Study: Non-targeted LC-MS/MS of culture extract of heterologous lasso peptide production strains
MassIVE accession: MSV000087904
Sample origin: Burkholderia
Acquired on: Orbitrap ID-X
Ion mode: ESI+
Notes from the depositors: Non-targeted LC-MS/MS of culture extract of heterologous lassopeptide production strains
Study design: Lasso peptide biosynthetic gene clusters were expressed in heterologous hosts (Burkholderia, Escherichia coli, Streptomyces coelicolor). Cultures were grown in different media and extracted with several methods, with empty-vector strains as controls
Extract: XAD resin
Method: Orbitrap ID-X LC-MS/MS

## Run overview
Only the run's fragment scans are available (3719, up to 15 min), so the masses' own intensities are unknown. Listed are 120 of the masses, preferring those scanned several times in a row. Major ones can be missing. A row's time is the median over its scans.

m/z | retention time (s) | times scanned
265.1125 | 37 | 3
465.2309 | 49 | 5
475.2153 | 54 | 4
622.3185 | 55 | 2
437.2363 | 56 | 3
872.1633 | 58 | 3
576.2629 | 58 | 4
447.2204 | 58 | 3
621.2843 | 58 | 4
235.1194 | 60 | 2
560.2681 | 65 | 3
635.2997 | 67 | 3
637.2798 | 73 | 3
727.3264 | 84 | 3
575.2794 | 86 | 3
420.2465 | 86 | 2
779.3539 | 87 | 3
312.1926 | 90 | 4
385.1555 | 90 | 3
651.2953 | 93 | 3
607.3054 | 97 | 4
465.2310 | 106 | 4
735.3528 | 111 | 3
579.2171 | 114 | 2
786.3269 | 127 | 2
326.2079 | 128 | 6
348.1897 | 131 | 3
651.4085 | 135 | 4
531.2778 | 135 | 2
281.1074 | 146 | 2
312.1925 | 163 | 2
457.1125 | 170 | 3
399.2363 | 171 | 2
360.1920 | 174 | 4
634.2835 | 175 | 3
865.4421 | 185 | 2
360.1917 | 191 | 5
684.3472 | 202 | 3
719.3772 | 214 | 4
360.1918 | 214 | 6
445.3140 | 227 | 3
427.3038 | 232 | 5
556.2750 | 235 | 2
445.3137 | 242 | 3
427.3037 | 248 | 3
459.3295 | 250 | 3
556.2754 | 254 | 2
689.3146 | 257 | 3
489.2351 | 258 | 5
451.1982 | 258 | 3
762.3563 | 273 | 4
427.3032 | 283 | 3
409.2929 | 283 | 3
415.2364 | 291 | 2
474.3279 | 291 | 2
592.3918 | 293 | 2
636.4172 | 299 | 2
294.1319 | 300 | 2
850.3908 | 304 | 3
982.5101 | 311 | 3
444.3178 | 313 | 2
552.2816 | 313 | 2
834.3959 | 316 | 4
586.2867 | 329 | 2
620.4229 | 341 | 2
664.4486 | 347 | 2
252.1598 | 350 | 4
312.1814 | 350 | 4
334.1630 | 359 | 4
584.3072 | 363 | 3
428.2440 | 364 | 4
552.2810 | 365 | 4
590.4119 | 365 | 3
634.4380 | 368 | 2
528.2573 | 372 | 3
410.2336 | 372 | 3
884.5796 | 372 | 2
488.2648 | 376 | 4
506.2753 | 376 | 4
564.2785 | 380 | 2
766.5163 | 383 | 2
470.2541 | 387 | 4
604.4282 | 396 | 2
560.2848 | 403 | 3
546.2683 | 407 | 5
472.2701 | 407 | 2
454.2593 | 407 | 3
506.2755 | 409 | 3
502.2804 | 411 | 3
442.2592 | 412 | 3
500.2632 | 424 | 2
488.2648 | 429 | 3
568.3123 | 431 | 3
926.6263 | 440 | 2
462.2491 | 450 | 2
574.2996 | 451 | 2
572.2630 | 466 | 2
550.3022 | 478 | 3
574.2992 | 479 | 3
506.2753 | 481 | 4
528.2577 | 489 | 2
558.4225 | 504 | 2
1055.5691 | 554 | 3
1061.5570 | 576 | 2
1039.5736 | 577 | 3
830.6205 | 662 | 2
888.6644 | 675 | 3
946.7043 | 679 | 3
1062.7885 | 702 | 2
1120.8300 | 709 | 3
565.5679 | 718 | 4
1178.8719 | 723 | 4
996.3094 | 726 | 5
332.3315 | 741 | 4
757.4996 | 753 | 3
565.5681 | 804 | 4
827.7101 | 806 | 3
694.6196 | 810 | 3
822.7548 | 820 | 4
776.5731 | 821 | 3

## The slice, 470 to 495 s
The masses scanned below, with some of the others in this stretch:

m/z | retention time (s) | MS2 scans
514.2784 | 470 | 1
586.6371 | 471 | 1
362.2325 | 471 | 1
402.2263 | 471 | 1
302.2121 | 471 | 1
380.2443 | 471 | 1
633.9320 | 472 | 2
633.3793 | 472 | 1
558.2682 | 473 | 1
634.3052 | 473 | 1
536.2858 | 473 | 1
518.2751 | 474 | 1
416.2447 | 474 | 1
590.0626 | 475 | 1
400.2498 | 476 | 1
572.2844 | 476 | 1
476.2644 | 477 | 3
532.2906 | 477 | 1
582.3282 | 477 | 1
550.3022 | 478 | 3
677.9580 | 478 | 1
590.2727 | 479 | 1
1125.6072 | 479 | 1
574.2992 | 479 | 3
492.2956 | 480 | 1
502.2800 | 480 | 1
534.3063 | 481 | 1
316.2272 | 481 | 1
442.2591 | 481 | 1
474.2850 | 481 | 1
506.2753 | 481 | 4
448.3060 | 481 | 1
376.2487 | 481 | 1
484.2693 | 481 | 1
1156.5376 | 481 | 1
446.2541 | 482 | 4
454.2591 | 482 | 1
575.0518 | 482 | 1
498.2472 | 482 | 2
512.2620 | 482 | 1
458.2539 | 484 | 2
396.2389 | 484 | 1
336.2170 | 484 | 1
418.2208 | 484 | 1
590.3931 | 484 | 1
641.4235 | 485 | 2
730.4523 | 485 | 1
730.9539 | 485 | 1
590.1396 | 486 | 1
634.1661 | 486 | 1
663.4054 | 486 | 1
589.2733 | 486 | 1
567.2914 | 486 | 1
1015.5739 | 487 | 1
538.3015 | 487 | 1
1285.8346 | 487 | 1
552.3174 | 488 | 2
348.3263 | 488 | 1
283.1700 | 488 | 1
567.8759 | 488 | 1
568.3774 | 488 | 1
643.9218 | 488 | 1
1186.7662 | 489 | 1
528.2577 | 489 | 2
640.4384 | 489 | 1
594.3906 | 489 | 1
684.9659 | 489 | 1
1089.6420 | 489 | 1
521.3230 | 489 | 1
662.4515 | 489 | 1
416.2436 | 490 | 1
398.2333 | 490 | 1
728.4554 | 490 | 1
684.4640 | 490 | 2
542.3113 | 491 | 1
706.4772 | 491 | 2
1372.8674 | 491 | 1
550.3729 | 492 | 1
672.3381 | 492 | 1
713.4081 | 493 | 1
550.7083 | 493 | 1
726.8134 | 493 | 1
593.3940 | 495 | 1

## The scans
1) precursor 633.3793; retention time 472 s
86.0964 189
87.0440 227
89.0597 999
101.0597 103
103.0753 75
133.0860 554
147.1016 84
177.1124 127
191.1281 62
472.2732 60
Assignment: Small ions: 147.1016 C7H15O3+, 101.0597 C5H9O2+, 89.0597 C4H9O2+, 87.0440 C4H7O2+, 86.0964 C5H12N+.

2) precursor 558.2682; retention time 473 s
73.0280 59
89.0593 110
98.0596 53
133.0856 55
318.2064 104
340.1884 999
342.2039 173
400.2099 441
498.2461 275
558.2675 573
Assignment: Mass differences fit C2H4O2 to 498.2461. [M+Na]+ of C28H41NO9; a weak lead is Thailanstatin A, CC(=O)OC(C)C=CC(=O)NC1CC(C)C(CC=C(C)C=CC2OC(CC(=O)O)CC3(CO3)C2O)OC1C or something close to it. Likely class: Organooxygen compounds.
Possible structures for C28H41NO9 [M+Na]+ (probability):
  Thailanstatin A, CC(=O)OC(C)C=CC(=O)NC1CC(C)C(CC=C(C)C=CC2OC(CC(=O)O)CC3(CO3)C2O)OC1C 18%
  CC(=O)OC(C)C=CC(=O)NC1CC(C)C(CC=C(C)C=CC2CC3(CO3)CC(O)(CC(=O)O)O2)OC1C 8%
  none of these 74%

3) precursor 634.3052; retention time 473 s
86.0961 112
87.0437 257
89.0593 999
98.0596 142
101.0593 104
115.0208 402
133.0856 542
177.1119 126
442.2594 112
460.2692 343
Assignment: Small ions: 89.0593 C4H9O2+, 87.0437 C4H7O2+, 86.0961 C5H12N+. Formula candidates: C33H48NO9S+ 0.44.

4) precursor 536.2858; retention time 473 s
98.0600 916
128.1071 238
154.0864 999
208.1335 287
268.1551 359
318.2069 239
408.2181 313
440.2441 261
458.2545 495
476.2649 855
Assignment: Mass differences fit C2H4O2 to 476.2649. [M+H]+ of C28H41NO9; a weak lead is Thailanstatin A, CC(=O)OC(C)C=CC(=O)NC1CC(C)C(CC=C(C)C=CC2OC(CC(=O)O)CC3(CO3)C2O)OC1C or something close to it.
Possible structures for C28H41NO9 [M+H]+ (probability):
  Thailanstatin A, CC(=O)OC(C)C=CC(=O)NC1CC(C)C(CC=C(C)C=CC2OC(CC(=O)O)CC3(CO3)C2O)OC1C 26%
  none of these 74%

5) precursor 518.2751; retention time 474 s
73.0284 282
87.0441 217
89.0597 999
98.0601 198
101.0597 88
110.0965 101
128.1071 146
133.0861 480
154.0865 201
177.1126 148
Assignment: Appears at about the same time as scan 2, and the two masses fit one molecule, C28H41NO9, as [M+Na]+ there and [M+H-H2O]+ here. So this ion is probably C28H40NO8+.

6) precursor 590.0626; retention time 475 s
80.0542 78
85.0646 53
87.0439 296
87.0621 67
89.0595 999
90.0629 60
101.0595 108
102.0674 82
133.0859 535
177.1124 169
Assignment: Small ions: 101.0595 C5H9O2+, 89.0595 C4H9O2+, 87.0439 C4H7O2+, 85.0646 C5H9O+. Formula candidates: C21H20NO19+ 0.49.

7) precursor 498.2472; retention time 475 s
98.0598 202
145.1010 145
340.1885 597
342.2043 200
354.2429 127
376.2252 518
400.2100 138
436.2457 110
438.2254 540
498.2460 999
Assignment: Ion formula C26H37NNaO7+; adduct and structure open. Another ion of the same compound would help confirm this.

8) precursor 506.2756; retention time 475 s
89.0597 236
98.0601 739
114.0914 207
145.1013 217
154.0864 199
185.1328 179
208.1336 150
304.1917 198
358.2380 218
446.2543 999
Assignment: Ion formula C27H40NO8+; adduct and structure open.

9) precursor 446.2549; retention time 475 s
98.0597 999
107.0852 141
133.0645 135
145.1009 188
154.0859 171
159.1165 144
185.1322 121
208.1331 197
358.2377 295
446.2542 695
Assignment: Ion formula C25H36NO6+; adduct and structure open.

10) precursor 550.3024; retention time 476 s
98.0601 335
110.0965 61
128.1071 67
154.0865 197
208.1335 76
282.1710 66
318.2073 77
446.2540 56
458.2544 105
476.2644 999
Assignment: Ion formula C29H44NO9+; adduct and structure open.

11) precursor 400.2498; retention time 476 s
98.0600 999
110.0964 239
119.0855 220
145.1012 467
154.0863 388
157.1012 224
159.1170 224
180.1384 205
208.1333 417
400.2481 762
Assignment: Ion formula C24H34NO4+; adduct and structure open.
Possible structures for C24H35NO5 [M+H-H2O]+ (probability):
  CC(C=CC1CC(C)=CC(=O)O1)=CCC1OC(C)C(NC(=O)C=CC(C)O)CC1C (in silico) 13%
  CC(C=C=C1CC2(CCO1)CO2)=CCC1OC(C)C(NC(=O)C=CC(C)O)CC1C 7%
  none of these 80%

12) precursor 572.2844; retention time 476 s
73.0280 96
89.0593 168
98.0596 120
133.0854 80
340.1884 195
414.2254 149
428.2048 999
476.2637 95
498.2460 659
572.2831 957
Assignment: Ion C29H43NNaO9+, likely [M+Na]+ of C29H43NO9; structure open. Likely class: Organooxygen compounds.

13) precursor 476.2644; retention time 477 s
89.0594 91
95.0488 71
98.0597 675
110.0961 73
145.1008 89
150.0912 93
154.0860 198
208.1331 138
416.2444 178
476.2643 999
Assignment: Ion formula C26H38NO7+; adduct and structure open.

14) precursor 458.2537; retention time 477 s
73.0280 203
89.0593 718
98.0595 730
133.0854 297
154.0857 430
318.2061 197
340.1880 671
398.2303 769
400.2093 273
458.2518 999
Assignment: Best ion formula, uncertain: C26H36NO6+. Another ion of the same compound would help confirm this.

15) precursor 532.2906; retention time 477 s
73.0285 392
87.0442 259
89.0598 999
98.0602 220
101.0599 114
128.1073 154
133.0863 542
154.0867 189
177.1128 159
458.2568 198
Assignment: Ion formula C29H42NO8+; adduct and structure open. Another ion of the same compound would help confirm this.

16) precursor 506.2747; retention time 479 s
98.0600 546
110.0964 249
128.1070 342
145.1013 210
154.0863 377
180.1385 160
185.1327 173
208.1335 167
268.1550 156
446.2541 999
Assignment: Ion C27H40NO8+, likely [M+H]+ of C27H39NO8; structure open.

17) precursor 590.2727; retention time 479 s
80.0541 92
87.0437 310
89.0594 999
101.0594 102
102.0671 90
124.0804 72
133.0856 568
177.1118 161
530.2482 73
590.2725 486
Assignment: Small ions: 89.0594 C4H9O2+, 87.0437 C4H7O2+.

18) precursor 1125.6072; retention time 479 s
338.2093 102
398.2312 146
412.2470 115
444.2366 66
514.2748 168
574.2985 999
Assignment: Ion formula C58H90N2NaO18+; adduct and structure open. Another ion of the same compound would help confirm this. Much of the strong signal is not assigned to this ion.

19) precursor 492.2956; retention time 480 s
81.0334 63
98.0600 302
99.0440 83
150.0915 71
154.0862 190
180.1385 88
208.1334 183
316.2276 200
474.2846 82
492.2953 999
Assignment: Ion formula C27H42NO7+; adduct and structure open. May be an in-source fragment.

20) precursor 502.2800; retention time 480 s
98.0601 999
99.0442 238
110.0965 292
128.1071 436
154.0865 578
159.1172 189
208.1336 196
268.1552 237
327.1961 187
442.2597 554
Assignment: Mass differences fit C2H4O2 to 442.2597. Ion C28H40NO7+, likely [M+H-H2O]+ of C28H41NO8; structure open.
Possible structures for C28H41NO8 [M+H-H2O]+ (probability):
  Thailanstatin D, CC(=O)OC(C)C=CC(=O)NC1CC(C)C(CC=C(C)C=CC2CC3(CO3)CC(CC(=O)O)O2)OC1C 19%
  CC(=O)OC(C)C=CC(=O)NC1CC(C)C(CC=C(C)C=CC2OC(CC=O)CC3(CO3)C2O)OC1C 7%
  Spliceostatin D, C=C1CC(CC(=O)O)OC(C=CC(C)=CCC2OC(C)C(NC(=O)C=CC(C)OC(C)=O)CC2C)C1O 6%
  none of these 68%

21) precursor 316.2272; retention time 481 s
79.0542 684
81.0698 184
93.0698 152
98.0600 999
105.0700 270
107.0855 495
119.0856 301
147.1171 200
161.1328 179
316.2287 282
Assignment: Ion formula C20H30NO2+; adduct and structure open. May be an in-source fragment.

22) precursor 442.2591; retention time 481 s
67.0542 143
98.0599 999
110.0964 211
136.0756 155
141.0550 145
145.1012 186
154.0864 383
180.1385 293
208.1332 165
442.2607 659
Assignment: Ion formula C26H36NO5+; adduct and structure open. May be an in-source fragment.

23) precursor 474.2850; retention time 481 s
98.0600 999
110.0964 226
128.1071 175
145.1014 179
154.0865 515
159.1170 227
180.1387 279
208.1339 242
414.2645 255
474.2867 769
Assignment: Mass differences fit C2H4O2 to 414.2645. [M+H-H2O]+ of C27H41NO7; a weak lead is CC(=O)OC(C)C=CC(=O)NC1CC(C)C(CC=C(C)C=CC2OC(C)CC3(CO3)C2O)OC1C or something close to it.
Possible structures (probability):
  CC(=O)OC(C)C=CC(=O)NC1CC(C)C(CC=C(C)C=CC2OC(C)CC3(CO3)C2O)OC1C as [M+H-H2O]+ 11%
  CC(=O)OC(C)C=CC(=O)NC1CC(C)C(CC=C(C)C=CC2CC3(CO3)CC(C)(O)O2)OC1C as [M+H-H2O]+ 4%
  CC(=O)OC(C)C=CC(=O)NC1CC(C)C(CC=C(C)C=CC2CC3(C=C(C)O2)CO3)OC1C as [M+H]+ (in silico) 3%
  none of these 82%

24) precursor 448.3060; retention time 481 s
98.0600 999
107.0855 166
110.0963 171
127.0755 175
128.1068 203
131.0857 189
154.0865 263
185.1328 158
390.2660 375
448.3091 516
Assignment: Small ions: 154.0865 C8H12NO2+, 131.0857 C10H11+, 128.1068 C7H14NO+, 127.0755 C7H11O2+, 98.0600 C5H8NO+.

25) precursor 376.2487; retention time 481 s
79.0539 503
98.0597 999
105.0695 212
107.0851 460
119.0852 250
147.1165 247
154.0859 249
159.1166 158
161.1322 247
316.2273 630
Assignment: Ion formula C22H34NO4+; adduct and structure open.

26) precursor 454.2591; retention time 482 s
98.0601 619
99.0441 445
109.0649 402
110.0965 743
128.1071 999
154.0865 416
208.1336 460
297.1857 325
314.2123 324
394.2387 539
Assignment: Ion formula C27H36NO5+; adduct and structure open.

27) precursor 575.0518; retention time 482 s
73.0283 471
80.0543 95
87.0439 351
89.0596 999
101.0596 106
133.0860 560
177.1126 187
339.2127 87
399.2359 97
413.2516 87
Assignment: Small ions: 101.0596 C5H9O2+, 89.0596 C4H9O2+, 87.0439 C4H7O2+, 73.0283 C3H5O2+. Formula candidates: C21H19O19+ 0.77.

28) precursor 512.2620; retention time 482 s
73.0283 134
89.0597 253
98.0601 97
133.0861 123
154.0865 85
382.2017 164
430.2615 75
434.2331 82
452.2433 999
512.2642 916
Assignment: Ion C27H39NNaO7+, likely [M+Na]+ of C27H39NO7; structure open.
Possible structures for C27H39NO7 [M+Na]+ (probability):
  C=C1CC2(CO2)C(O)C(C=CC(C)=CCC2OC(C)C(NC(=O)C=CC(C)OC(C)=O)CC2C)O1 21%
  CC(=O)OC(C)C=CC(=O)NC1CCC(CC=C(C)C=CC2OC3(CC3)CC3(CO3)C2O)OC1C 4%
  CC(=O)OC(C)C=CC(=O)NC1CC(C)C(C(O)C=C(C)C=CC2CC3(C=C(C)O2)CO3)OC1C (in silico) 3%
  CC(=O)OC(C)C=CC(=O)NC1CC(C)C(CC=C(C)C=CC2CC3(CO3)CC3(CO3)O2)OC1C (in silico) 3%
  none of these 69%

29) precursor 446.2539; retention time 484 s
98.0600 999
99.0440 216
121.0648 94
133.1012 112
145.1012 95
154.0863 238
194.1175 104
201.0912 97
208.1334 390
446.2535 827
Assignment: Ion formula C25H36NO6+; adduct and structure open. May be an in-source fragment.

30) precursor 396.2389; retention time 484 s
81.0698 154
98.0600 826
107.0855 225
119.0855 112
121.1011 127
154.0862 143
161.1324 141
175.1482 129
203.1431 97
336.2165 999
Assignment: Mass differences fit C2H4O2 to 336.2165. Best ion formula, uncertain: C21H34NO6+. This scan alone may not settle the call.

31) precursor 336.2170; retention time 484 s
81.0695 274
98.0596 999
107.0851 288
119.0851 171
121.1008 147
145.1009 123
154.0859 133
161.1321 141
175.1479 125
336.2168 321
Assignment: Ion formula C19H30NO4+; adduct and structure open.

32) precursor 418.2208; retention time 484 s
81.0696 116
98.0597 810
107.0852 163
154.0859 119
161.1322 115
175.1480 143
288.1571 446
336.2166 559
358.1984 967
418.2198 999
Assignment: Mass differences fit C2H4O2 to 358.1984. Small ions: 161.1322 C12H17+, 107.0852 C8H11+, 81.0696 C6H9+. Formula candidates: C21H33NNaO6+ 0.15.

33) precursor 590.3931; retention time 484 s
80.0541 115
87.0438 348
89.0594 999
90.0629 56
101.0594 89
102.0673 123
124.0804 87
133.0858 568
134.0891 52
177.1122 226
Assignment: Small ions: 89.0594 C4H9O2+, 87.0438 C4H7O2+. Formula candidates: C30H56NO10+ 0.14.

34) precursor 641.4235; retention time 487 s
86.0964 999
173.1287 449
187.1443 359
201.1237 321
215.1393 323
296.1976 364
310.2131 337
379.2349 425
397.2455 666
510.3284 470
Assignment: Ion C31H57N6O8+, likely [M+H]+ of C31H56N6O8; structure open. Likely class: Carboxylic acids and derivatives.

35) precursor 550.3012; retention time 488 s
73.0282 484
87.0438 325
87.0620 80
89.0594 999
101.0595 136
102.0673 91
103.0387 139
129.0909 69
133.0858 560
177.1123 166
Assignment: Comes out with scan 12, and together they fit one molecule, C29H43NO9, as [M+Na]+ there and [M+H]+ here. So this ion is probably C29H44NO9+.

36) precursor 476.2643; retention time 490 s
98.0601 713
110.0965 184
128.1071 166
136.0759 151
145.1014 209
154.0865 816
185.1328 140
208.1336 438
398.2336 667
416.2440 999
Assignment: Ion C26H38NO7+, likely [M+H]+ of C26H37NO7; structure open.

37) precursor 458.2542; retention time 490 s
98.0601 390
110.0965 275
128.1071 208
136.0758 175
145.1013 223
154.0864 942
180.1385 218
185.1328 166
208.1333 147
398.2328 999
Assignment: Ion formula C26H36NO6+; adduct and structure open.

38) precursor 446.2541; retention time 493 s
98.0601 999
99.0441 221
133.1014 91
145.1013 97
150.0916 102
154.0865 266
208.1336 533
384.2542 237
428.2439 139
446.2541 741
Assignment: Ion formula C25H36NO6+; adduct and structure open.

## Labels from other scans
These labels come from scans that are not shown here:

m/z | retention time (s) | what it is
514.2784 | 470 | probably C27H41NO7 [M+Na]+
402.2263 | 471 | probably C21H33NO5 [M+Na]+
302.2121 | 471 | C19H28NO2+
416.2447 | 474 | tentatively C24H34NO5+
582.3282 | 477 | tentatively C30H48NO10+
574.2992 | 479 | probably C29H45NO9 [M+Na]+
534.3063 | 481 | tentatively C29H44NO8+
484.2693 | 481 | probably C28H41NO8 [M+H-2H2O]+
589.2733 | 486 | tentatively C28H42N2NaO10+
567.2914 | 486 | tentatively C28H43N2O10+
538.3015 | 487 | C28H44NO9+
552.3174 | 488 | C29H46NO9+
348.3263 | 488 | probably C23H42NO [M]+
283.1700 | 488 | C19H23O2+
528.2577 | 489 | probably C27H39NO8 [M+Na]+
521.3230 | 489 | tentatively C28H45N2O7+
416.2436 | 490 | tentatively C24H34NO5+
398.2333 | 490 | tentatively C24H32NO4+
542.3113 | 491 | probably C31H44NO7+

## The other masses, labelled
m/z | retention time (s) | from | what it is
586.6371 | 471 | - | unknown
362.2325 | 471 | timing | probably [M+H-H2O]+ of the molecule that gives 402.2263 (C21H33NO5)
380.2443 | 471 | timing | probably [M+H]+ of the molecule that gives 402.2263 (C21H33NO5)
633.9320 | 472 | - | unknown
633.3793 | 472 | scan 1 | unknown
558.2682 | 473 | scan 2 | tentatively Thailanstatin A or an isomer, C28H41NO9 [M+Na]+
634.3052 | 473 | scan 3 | unknown
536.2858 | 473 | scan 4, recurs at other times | tentatively Thailanstatin A or an isomer, C28H41NO9 [M+H]+ (perhaps background, or a peak's tail)
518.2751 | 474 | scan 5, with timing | probably [M+H-H2O]+ of the molecule that gives 558.2682 (tentatively Thailanstatin A or an isomer)
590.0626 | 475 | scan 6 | unknown
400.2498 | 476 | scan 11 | C24H34NO4+
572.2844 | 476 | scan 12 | probably C29H43NO9 [M+Na]+
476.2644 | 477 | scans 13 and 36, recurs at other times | probably C26H37NO7 [M+H]+ (perhaps background, or a peak's tail)
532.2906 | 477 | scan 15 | probably C29H42NO8+
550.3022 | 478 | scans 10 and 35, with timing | probably [M+H]+ of the molecule that gives 572.2844 (C29H43NO9)
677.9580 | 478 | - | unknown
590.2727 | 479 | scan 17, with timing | probably [M+K]+ of the molecule that gives 574.2992 (C29H45NO9)
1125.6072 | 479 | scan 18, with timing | probably [2M+Na]+ of the molecule that gives 574.2992 (C29H45NO9)
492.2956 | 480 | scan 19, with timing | probably [M+H]+ of the molecule that gives 474.2850 (C27H41NO7)
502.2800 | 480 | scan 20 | probably C28H41NO8 [M+H-H2O]+
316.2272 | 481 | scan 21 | C20H30NO2+
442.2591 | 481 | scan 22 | C26H36NO5+
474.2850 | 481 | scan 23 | tentatively CC(=O)OC(C)C=CC(=O)NC1CC(C)C(CC=C(C)C=CC2OC(C)CC3(CO3)C2O)OC1C or an isomer, C27H41NO7 [M+H-H2O]+
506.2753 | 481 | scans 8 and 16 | probably C27H39NO8 [M+H]+
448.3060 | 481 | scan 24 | unknown
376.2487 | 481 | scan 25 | C22H34NO4+
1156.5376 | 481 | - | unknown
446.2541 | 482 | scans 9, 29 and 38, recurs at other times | C25H36NO6+ (perhaps background, or a peak's tail)
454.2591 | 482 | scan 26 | C27H36NO5+
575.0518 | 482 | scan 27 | unknown
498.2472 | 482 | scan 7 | probably C26H37NNaO7+
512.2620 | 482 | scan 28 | probably C27H39NO7 [M+Na]+
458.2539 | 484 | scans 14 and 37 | tentatively C26H36NO6+
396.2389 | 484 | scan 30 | tentatively C21H34NO6+
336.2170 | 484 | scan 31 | C19H30NO4+
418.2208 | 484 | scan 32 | unknown
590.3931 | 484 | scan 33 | unknown
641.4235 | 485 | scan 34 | probably C31H56N6O8 [M+H]+
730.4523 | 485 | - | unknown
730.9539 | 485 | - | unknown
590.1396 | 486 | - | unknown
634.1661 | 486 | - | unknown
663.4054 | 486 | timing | probably [M+Na]+ of the molecule that gives 641.4235 (C31H56N6O8)
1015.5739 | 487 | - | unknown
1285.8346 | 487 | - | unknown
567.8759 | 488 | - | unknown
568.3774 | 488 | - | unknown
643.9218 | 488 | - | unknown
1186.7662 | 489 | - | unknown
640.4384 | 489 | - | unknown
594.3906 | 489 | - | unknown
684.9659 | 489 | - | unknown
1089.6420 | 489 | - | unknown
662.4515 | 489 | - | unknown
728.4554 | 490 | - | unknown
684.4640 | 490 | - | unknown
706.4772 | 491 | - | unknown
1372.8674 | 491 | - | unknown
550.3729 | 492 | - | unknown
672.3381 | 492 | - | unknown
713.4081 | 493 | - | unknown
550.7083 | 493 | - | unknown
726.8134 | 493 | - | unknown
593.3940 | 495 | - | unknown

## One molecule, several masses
- At 471 s, 3 masses probably come from one molecule, C21H33NO5: 402.2263 [M+Na]+, 380.2443 [M+H]+ and 362.2325 [M+H-H2O]+.
- At 473 s, 2 masses probably come from one molecule, tentatively Thailanstatin A or an isomer (C28H41NO9): 558.2682 [M+Na]+ and 518.2751 [M+H-H2O]+.
- At 476 s, 2 masses probably come from one molecule, C29H43NO9: 572.2844 [M+Na]+ and 550.3022 [M+H]+.
- At 479 s, 3 masses probably come from one molecule, C29H45NO9: 574.2992 [M+Na]+, 590.2727 [M+K]+ and 1125.6072 [2M+Na]+.
- At 481 s, 2 masses probably come from one molecule, tentatively CC(=O)OC(C)C=CC(=O)NC1CC(C)C(CC=C(C)C=CC2OC(C)CC3(CO3)C2O)OC1C or an isomer (C27H41NO7): 474.2850 [M+H-H2O]+ and 492.2956 [M+H]+.
- At 485 s, 2 masses probably come from one molecule, C31H56N6O8: 641.4235 [M+H]+ and 663.4054 [M+Na]+.